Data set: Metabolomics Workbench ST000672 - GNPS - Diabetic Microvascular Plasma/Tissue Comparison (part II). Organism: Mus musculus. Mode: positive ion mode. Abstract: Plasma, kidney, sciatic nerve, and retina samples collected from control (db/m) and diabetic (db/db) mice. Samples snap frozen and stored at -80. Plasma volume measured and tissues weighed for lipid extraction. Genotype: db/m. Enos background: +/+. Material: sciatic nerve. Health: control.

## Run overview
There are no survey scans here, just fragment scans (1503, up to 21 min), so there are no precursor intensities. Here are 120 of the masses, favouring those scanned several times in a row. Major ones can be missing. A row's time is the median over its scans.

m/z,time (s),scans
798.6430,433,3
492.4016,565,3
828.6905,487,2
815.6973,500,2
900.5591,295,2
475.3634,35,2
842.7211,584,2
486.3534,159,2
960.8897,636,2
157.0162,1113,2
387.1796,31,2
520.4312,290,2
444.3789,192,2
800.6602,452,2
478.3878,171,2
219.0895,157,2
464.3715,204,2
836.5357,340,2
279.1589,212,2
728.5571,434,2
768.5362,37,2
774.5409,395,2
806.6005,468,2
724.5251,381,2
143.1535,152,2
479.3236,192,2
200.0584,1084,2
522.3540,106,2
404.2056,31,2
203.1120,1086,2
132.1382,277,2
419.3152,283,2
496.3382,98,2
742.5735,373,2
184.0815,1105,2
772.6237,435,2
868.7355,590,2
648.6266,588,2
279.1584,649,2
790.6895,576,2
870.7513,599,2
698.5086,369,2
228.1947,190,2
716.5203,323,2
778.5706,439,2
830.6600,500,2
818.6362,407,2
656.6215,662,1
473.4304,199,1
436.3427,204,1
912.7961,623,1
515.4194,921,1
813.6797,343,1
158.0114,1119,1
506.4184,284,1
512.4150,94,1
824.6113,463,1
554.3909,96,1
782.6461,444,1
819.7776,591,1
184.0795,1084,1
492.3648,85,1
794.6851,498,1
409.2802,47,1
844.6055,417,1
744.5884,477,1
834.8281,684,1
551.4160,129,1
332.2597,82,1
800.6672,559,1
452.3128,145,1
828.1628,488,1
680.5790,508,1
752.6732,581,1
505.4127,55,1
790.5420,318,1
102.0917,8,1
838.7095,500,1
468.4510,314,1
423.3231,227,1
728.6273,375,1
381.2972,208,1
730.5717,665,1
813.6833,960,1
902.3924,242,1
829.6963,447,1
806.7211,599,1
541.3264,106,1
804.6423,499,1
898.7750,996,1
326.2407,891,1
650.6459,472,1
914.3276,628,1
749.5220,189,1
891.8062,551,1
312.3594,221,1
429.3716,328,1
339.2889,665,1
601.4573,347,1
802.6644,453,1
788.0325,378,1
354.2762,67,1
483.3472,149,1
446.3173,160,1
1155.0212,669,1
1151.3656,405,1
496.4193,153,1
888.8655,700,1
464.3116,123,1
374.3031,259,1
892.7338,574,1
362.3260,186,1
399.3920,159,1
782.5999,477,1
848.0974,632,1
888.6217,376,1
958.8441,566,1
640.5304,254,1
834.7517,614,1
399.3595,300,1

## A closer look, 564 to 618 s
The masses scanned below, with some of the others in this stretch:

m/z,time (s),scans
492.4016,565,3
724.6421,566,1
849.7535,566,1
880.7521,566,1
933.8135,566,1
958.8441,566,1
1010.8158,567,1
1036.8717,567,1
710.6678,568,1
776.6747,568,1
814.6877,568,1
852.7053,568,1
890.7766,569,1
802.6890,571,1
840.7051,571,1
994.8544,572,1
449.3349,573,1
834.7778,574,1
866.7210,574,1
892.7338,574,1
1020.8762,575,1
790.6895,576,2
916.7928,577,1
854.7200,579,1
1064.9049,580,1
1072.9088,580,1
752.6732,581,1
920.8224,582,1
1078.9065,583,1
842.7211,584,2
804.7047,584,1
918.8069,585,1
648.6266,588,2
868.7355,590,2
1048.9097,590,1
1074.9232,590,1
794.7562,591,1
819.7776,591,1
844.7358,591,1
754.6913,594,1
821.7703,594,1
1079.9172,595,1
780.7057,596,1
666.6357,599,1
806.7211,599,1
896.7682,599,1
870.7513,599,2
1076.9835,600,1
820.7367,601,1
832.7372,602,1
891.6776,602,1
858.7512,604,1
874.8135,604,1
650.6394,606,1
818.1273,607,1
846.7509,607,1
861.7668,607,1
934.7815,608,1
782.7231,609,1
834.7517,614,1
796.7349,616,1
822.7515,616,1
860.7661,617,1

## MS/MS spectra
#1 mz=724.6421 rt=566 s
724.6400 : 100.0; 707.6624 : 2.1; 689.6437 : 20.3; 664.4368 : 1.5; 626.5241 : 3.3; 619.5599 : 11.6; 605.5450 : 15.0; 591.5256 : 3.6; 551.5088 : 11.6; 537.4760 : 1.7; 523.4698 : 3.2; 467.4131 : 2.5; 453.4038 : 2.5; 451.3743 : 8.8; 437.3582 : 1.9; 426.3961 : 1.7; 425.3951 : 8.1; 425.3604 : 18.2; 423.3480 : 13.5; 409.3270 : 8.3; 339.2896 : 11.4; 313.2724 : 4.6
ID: Level 3: TG 41:1 | C44H82O6 | [M+NH4]+.
Peak assignments: 724.6400 C44H86NO6+ precursor | 591.5256 C37H69NO4+• | 523.4698 C33H63O4+ | 425.3604 C26H49O4+ | 423.3480 C26H47O4+ | 339.2896 C21H39O3+ | 313.2724 C19H37O3+

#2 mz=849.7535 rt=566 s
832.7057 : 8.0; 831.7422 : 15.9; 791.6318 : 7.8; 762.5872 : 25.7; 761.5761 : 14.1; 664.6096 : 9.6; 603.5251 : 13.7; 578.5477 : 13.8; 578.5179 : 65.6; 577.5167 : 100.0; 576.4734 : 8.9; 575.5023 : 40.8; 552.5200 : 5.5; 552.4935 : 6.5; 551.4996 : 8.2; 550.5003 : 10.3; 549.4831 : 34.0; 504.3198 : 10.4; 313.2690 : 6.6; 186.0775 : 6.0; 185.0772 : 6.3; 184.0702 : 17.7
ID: Best ion formula, uncertain: C53H101O7+.

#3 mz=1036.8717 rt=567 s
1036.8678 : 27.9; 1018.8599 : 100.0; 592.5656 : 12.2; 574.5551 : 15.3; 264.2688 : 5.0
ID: Likely formula C62H117NO10 ([M+H]+, ion C62H118NO10+).
Peak assignments: 1036.8678 C62H118NO10+ precursor | 1018.8599 C62H116NO9+ (H2O lost) | 592.5656 C38H74NO3+ | 574.5551 C38H72NO2+ | 264.2688 C18H34N+

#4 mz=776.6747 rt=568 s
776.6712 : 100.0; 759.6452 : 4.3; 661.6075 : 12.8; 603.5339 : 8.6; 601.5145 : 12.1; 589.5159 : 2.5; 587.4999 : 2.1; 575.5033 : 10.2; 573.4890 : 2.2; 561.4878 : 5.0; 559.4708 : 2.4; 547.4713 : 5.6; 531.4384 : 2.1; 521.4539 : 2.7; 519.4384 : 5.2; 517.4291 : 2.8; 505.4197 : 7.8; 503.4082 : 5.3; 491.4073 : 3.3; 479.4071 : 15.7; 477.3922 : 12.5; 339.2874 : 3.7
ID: triacylglycerol; TG 45:3; C48H86O6; [M+NH4]+.
Peak assignments: 776.6712 C48H90NO6+ precursor | 759.6452 C48H87O6+ (NH3 lost) | 603.5339 C39H71O4+ | 589.5159 C38H69O4+ | 587.4999 C38H67O4+ | 575.5033 C37H67O4+ | 573.4890 C37H65O4+ | 561.4878 C36H65O4+ | 559.4708 C36H63O4+ | 547.4713 C35H63O4+ | 531.4384 C34H59O4+ | 521.4539 C33H61O4+ | 519.4384 C33H59O4+ | 503.4082 C32H55O4+ | 491.4073 C31H55O4+ | 479.4071 C30H55O4+ | 477.3922 C30H53O4+ | 339.2874 C21H39O3+

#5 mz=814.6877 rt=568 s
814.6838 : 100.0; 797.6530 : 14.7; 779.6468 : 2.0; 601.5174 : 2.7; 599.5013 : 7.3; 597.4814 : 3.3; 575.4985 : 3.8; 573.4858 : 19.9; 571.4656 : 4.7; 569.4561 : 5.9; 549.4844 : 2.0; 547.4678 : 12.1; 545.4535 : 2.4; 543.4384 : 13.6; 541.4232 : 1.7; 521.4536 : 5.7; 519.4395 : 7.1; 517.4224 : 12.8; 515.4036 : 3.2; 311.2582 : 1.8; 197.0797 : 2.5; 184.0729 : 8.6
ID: Formula only (level 4): ion C51H92NO6+; adduct uncertain.
Peak assignments: 814.6838 C51H92NO6+ precursor | 601.5174 C39H69O4+ | 599.5013 C39H67O4+ | 573.4858 C37H65O4+ | 569.4561 C37H61O4+ | 549.4844 C35H65O4+ | 545.4535 C35H61O4+ | 543.4384 C35H59O4+ | 541.4232 C35H57O4+ | 521.4536 C33H61O4+ | 519.4395 C33H59O4+ | 517.4224 C33H57O4+ | 311.2582 C19H35O3+ | 197.0797 C10H13O4+

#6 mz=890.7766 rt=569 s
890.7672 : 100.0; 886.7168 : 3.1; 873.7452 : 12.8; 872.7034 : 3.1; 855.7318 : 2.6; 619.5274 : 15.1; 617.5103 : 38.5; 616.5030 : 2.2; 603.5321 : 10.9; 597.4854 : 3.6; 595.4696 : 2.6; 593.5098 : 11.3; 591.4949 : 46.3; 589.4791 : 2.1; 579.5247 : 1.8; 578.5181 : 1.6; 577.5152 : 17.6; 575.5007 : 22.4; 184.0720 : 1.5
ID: Precursor ion composition C55H104NO7+; no structure assigned.
Peak assignments: 619.5274 C39H71O5+ | 617.5103 C39H69O5+ | 603.5321 C39H71O4+ | 593.5098 C37H69O5+ | 591.4949 C37H67O5+ | 589.4791 C37H65O5+ | 577.5152 C37H69O4+ | 575.5007 C37H67O4+

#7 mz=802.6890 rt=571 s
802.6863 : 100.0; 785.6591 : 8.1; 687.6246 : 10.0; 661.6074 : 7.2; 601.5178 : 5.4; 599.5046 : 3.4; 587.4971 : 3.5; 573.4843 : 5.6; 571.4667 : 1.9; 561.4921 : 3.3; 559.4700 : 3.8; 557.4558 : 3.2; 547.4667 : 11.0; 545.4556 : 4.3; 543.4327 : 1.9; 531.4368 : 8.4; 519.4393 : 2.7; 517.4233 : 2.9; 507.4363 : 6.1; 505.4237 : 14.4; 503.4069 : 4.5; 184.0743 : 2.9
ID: Lipid: TG 47:4 (C50H88O6, [M+NH4]+). Sum composition; the individual chains are not resolved.
Peak assignments: 802.6863 C50H92NO6+ precursor | 687.6246 C45H83O4+ | 601.5178 C39H69O4+ | 599.5046 C39H67O4+ | 573.4843 C37H65O4+ | 559.4700 C36H63O4+ | 557.4558 C36H61O4+ | 545.4556 C35H61O4+ | 519.4393 C33H59O4+ | 517.4233 C33H57O4+ | 505.4237 C32H57O4+ | 503.4069 C32H55O4+

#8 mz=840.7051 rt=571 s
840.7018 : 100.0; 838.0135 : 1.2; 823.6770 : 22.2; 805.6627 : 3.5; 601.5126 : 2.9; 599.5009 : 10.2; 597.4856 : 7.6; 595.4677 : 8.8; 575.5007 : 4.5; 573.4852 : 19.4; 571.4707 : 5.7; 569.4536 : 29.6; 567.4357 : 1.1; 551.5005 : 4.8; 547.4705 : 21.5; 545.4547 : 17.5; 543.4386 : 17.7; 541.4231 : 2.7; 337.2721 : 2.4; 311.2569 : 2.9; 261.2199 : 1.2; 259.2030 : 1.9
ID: Lipid: TG 50:6 (C53H90O6, [M+NH4]+). Only the total of carbons and double bonds is known.
Peak assignments: 840.7018 C53H94NO6+ precursor | 823.6770 C53H91O6+ (NH3 lost) | 599.5009 C39H67O4+ | 597.4856 C39H65O4+ | 575.5007 C37H67O4+ | 573.4852 C37H65O4+ | 571.4707 C37H63O4+ | 569.4536 C37H61O4+ | 551.5005 C35H67O4+ | 547.4705 C35H63O4+ | 545.4547 C35H61O4+ | 543.4386 C35H59O4+ | 541.4231 C35H57O4+ | 337.2721 C21H37O3+ | 311.2569 C19H35O3+

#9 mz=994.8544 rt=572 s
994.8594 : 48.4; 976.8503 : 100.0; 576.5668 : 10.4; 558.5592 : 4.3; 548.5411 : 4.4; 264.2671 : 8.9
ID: Likely formula C60H115NO9 ([M+H]+, ion C60H116NO9+).
Structure candidates for C60H115NO9 [M+H]+, most likely first: CCCCCCCCCCCCCC=CC(O)C(COC1OC(CO)C(O)C(O)C1OC(=O)CCCCCCCCCCCCCCC)NC(=O)CCCCCCCCCCCCCCCCCCC (in silico), p=0.17 | CCCCCCCCCCCCCC=CC(O)C(COC1OC(COC(=O)CCCCCCCCCCCCCCC)C(O)C(O)C1O)NC(=O)CCCCCCCCCCCCCCCCCCC (in silico), p=0.04 | something else, p=0.79
Peak assignments: 994.8594 C60H116NO9+ precursor | 976.8503 C60H114NO8+ (H2O lost) | 558.5592 C38H72NO+ | 548.5411 C36H70NO2+ | 264.2671 C18H34N+

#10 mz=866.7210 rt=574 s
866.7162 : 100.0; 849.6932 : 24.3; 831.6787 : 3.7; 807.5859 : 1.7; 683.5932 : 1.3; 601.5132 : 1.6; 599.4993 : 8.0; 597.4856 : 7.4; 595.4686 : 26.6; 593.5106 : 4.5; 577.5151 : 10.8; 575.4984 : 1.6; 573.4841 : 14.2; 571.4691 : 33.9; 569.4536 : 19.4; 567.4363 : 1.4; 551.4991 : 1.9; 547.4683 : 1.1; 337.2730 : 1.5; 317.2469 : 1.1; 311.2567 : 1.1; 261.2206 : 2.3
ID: Level 3: TG 52:7 | C55H92O6 | [M+NH4]+. Only the total of carbons and double bonds is known.
Peak assignments: 866.7162 C55H96NO6+ precursor | 849.6932 C55H93O6+ (NH3 lost) | 599.4993 C39H67O4+ | 597.4856 C39H65O4+ | 595.4686 C39H63O4+ | 593.5106 C37H69O5+ | 577.5151 C37H69O4+ | 573.4841 C37H65O4+ | 571.4691 C37H63O4+ | 569.4536 C37H61O4+ | 337.2730 C21H37O3+ | 261.2206 C18H29O+

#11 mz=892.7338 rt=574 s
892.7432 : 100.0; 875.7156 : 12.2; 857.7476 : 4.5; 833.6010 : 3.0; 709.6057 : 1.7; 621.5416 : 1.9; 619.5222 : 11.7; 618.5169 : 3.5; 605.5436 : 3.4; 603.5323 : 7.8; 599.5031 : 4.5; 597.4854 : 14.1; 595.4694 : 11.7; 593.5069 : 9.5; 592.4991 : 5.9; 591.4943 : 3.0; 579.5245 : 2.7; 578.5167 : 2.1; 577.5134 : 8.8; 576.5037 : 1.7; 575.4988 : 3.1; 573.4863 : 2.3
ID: [M+NH4]+ of TG 54:8, C57H94O6 (rule-based lipid annotation). Only the total of carbons and double bonds is known.
Peak assignments: 892.7432 C57H98NO6+ precursor | 875.7156 C57H95O6+ (NH3 lost) | 621.5416 C39H73O5+ | 603.5323 C39H71O4+ | 599.5031 C39H67O4+ | 597.4854 C39H65O4+ | 595.4694 C39H63O4+ | 591.4943 C37H67O5+ | 573.4863 C37H65O4+

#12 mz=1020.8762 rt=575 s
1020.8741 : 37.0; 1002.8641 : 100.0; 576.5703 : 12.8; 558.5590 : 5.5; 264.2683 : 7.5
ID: Likely formula C62H117NO9 ([M+H]+, ion C62H118NO9+). Likely class: Sphingolipids.
Structure candidates for C62H117NO9 [M+H]+, most likely first: CCCCCCC=CCCCCCCCCCC(=O)OC1C(OCC(NC(=O)CCCCCCCCCCCCCCCCCCC)C(O)C=CCCCCCCCCCCCCC)OC(CO)C(O)C1O (in silico), p=0.09 | CCCCCCCCC=CCCCCCCCC(=O)OCC1OC(OCC(NC(=O)CCCCCCCCCCCCCCCCCCC)C(O)C=CCCCCCCCCCCCCC)C(O)C(O)C1O (in silico), p=0.05 | something else, p=0.86
Peak assignments: 1020.8741 C62H118NO9+ precursor | 1002.8641 C62H116NO8+ (H2O lost) | 576.5703 C38H74NO2+ | 264.2683 C18H34N+

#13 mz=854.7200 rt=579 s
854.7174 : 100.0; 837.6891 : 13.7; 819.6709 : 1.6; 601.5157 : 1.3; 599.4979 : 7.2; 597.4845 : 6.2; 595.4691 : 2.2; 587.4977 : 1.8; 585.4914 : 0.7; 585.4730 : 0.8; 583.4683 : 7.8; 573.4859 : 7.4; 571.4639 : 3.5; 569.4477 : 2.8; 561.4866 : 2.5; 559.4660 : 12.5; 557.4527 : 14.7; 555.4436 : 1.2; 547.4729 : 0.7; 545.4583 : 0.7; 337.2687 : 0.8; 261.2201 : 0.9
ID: Ion formula C54H96NO6+; adduct and structure open.

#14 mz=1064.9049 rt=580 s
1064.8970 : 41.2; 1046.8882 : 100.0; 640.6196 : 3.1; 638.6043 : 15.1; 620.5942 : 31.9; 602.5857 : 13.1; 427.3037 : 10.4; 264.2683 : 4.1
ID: Likely formula C64H121NO10 ([M+H]+, ion C64H122NO10+).

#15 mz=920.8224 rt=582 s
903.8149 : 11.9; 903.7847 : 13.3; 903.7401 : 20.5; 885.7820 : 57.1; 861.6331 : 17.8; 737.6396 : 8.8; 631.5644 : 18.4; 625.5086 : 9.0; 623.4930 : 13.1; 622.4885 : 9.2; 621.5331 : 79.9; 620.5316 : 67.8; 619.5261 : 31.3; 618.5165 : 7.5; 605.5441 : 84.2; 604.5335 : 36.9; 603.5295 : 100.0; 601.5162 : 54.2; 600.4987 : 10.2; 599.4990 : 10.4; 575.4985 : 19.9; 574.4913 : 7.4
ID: Best ion formula, uncertain: C57H110NO7+. A better scan would help confirm this.

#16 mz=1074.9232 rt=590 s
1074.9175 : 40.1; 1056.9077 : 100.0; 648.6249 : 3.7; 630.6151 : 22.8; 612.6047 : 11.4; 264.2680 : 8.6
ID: Likely formula C66H123NO9 ([M+H]+, ion C66H124NO9+).

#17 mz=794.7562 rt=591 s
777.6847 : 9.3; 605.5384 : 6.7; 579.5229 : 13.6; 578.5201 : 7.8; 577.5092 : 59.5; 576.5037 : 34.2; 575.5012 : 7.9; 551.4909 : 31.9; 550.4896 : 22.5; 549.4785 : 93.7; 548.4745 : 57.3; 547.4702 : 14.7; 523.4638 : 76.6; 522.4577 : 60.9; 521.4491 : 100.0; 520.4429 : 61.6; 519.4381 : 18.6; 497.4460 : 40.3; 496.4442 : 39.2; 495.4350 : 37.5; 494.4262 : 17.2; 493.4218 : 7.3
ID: Best ion formula, uncertain: C50H100NO5+.

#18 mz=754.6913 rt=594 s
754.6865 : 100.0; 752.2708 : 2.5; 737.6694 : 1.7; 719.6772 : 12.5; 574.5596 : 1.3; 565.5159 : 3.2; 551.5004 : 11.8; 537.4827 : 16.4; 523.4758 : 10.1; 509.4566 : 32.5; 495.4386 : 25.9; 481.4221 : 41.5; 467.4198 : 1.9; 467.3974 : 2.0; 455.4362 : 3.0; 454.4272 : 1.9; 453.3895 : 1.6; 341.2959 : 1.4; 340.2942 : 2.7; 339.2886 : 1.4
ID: Ion formula C46H92NO6+; adduct and structure open. Likely class: Glycerolipids.
Peak assignments: 754.6865 C46H92NO6+ precursor | 737.6694 C46H89O6+ (NH3 lost) | 565.5159 C36H69O4+ | 551.5004 C35H67O4+ | 509.4566 C32H61O4+ | 495.4386 C31H59O4+ | 481.4221 C30H57O4+ | 454.4272 C28H56NO3+

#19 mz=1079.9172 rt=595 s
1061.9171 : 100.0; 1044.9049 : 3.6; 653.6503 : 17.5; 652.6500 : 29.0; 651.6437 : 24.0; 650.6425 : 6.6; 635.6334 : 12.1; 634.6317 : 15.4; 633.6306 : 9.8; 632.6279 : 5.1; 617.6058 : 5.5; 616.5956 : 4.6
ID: Likely formula C65H123NO10 ([M+H]+, ion C65H124NO10+). What was isolated is the M+1 isotope of that ion.

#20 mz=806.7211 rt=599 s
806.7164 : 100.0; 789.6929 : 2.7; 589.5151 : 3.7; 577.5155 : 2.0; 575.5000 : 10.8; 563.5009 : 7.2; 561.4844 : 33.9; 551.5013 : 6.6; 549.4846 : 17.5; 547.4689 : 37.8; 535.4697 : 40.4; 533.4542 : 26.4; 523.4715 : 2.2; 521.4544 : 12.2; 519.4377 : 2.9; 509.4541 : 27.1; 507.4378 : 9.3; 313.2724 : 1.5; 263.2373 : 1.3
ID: Level 3: TG 47:2 | C50H92O6 | [M+NH4]+.
Peak assignments: 806.7164 C50H96NO6+ precursor | 789.6929 C50H93O6+ (NH3 lost) | 589.5151 C38H69O4+ | 577.5155 C37H69O4+ | 575.5000 C37H67O4+ | 563.5009 C36H67O4+ | 561.4844 C36H65O4+ | 551.5013 C35H67O4+ | 549.4846 C35H65O4+ | 547.4689 C35H63O4+ | 535.4697 C34H63O4+ | 533.4542 C34H61O4+ | 523.4715 C33H63O4+ | 521.4544 C33H61O4+ | 519.4377 C33H59O4+ | 509.4541 C32H61O4+ | 507.4378 C32H59O4+

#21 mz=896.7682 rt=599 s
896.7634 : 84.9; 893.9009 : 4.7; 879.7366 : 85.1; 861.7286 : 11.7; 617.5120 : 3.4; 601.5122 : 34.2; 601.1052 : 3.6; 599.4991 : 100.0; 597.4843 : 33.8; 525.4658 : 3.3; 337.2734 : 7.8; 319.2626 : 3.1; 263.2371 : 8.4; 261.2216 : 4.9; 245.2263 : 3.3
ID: Ion formula C57H102NO6+; adduct and structure open.

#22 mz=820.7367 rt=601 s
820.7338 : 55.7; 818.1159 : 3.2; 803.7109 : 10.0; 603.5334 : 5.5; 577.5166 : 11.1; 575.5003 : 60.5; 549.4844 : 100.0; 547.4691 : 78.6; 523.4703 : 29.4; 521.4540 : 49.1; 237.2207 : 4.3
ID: triacylglycerol; TG 48:2; C51H94O6; [M+NH4]+. Only the total of carbons and double bonds is known.
Peak assignments: 820.7338 C51H98NO6+ precursor | 803.7109 C51H95O6+ (NH3 lost) | 603.5334 C39H71O4+ | 577.5166 C37H69O4+ | 575.5003 C37H67O4+ | 549.4844 C35H65O4+ | 547.4691 C35H63O4+ | 523.4703 C33H63O4+ | 521.4540 C33H61O4+ | 237.2207 C16H29O+

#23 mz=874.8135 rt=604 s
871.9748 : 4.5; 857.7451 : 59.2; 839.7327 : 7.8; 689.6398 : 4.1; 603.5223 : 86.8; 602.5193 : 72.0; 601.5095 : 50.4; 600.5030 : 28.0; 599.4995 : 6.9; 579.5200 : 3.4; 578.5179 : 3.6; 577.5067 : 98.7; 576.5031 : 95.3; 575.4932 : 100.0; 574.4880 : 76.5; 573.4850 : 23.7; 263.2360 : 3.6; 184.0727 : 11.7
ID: Best ion formula, uncertain: C56H108NO5+.

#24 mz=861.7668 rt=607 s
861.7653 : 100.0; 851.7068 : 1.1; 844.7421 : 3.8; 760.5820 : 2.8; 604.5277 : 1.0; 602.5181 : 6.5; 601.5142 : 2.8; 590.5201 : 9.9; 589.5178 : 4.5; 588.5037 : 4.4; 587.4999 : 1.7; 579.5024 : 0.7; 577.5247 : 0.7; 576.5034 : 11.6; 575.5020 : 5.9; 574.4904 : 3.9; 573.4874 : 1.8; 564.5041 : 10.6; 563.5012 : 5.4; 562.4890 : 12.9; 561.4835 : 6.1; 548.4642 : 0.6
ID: Losses from the precursor: NH3 to 844.7421. No confident formula. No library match. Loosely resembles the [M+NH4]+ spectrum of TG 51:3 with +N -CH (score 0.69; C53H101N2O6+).

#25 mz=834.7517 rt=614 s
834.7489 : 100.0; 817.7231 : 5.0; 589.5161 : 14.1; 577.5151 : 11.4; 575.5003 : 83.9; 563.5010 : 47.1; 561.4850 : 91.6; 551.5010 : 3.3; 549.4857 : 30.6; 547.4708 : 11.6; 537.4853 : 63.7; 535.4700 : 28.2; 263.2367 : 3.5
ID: Lipid: TG 49:2 (C52H96O6, [M+NH4]+). Sum composition; the individual chains are not resolved.
Peak assignments: 834.7489 C52H100NO6+ precursor | 817.7231 C52H97O6+ (NH3 lost) | 589.5161 C38H69O4+ | 577.5151 C37H69O4+ | 575.5003 C37H67O4+ | 563.5010 C36H67O4+ | 561.4850 C36H65O4+ | 549.4857 C35H65O4+ | 547.4708 C35H63O4+ | 537.4853 C34H65O4+ | 535.4700 C34H63O4+

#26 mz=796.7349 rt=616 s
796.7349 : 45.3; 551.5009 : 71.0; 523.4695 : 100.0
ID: [M+NH4]+ of TG 46:0, C49H94O6 (rule-based lipid annotation). Only the total of carbons and double bonds is known.
Peak assignments: 796.7349 C49H98NO6+ precursor | 551.5009 C35H67O4+ | 523.4695 C33H63O4+

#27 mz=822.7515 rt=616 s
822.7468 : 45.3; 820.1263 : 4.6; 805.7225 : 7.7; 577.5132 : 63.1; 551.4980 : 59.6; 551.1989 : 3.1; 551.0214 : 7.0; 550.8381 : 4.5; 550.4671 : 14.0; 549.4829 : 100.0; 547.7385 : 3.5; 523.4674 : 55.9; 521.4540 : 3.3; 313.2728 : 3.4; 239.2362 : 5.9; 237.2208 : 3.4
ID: triacylglycerol; TG 48:1; C51H96O6; [M+NH4]+.
Peak assignments: 822.7468 C51H100NO6+ precursor | 805.7225 C51H97O6+ (NH3 lost) | 239.2362 C16H31O+

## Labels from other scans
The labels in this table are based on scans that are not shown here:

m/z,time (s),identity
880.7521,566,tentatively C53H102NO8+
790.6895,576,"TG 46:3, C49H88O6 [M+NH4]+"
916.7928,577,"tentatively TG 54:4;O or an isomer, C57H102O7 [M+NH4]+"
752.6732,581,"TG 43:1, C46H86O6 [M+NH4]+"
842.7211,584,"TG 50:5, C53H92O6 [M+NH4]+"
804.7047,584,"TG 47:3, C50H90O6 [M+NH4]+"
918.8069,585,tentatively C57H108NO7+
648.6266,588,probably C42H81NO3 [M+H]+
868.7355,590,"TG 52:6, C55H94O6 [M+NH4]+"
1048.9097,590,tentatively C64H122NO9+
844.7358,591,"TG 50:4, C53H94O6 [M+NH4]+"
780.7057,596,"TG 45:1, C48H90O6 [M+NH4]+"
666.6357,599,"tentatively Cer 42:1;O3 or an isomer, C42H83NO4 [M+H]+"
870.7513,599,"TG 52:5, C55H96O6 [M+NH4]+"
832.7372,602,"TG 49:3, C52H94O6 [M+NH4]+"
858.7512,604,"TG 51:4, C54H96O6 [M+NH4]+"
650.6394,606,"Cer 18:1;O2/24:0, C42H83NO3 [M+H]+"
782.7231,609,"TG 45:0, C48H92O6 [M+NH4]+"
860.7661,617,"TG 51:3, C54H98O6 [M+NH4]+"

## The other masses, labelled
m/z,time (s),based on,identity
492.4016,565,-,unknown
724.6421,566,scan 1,"TG 41:1, C44H82O6 [M+NH4]+"
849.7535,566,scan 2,tentatively C53H101O7+
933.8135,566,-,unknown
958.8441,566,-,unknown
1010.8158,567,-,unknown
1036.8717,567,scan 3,probably C62H117NO10 [M+H]+
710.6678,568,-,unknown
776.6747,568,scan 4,"TG 45:3, C48H86O6 [M+NH4]+"
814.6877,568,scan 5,C51H92NO6+
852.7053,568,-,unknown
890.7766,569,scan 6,C55H104NO7+
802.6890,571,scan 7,"TG 47:4, C50H88O6 [M+NH4]+"
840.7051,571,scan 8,"TG 50:6, C53H90O6 [M+NH4]+"
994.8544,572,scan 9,probably C60H115NO9 [M+H]+
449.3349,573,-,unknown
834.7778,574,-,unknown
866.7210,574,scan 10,"TG 52:7, C55H92O6 [M+NH4]+"
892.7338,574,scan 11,"TG 54:8, C57H94O6 [M+NH4]+"
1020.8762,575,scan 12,probably C62H117NO9 [M+H]+
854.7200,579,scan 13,probably C54H96NO6+
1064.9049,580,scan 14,probably C64H121NO10 [M+H]+
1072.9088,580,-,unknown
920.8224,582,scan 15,tentatively C57H110NO7+
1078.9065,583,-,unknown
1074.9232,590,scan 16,probably C66H123NO9 [M+H]+
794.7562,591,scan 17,tentatively C50H100NO5+
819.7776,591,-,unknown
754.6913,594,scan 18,C46H92NO6+
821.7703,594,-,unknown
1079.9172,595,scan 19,perhaps an isotope peak of C65H124NO10+
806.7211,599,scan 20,"TG 47:2, C50H92O6 [M+NH4]+"
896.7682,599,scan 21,probably C57H102NO6+
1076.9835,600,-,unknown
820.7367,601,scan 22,"TG 48:2, C51H94O6 [M+NH4]+"
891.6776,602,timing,probably [M+K]+ of the molecule that gives 870.7513 (TG 52:5)
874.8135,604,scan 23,tentatively C56H108NO5+
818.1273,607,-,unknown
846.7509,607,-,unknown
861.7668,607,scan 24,unknown
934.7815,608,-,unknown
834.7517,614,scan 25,"TG 49:2, C52H96O6 [M+NH4]+"
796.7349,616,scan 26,"TG 46:0, C49H94O6 [M+NH4]+"
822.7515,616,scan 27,"TG 48:1, C51H96O6 [M+NH4]+"

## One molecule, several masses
- At 599 s, 2 masses probably come from one molecule, TG 52:5 (C55H96O6): 870.7513 [M+NH4]+ and 891.6776 [M+K]+.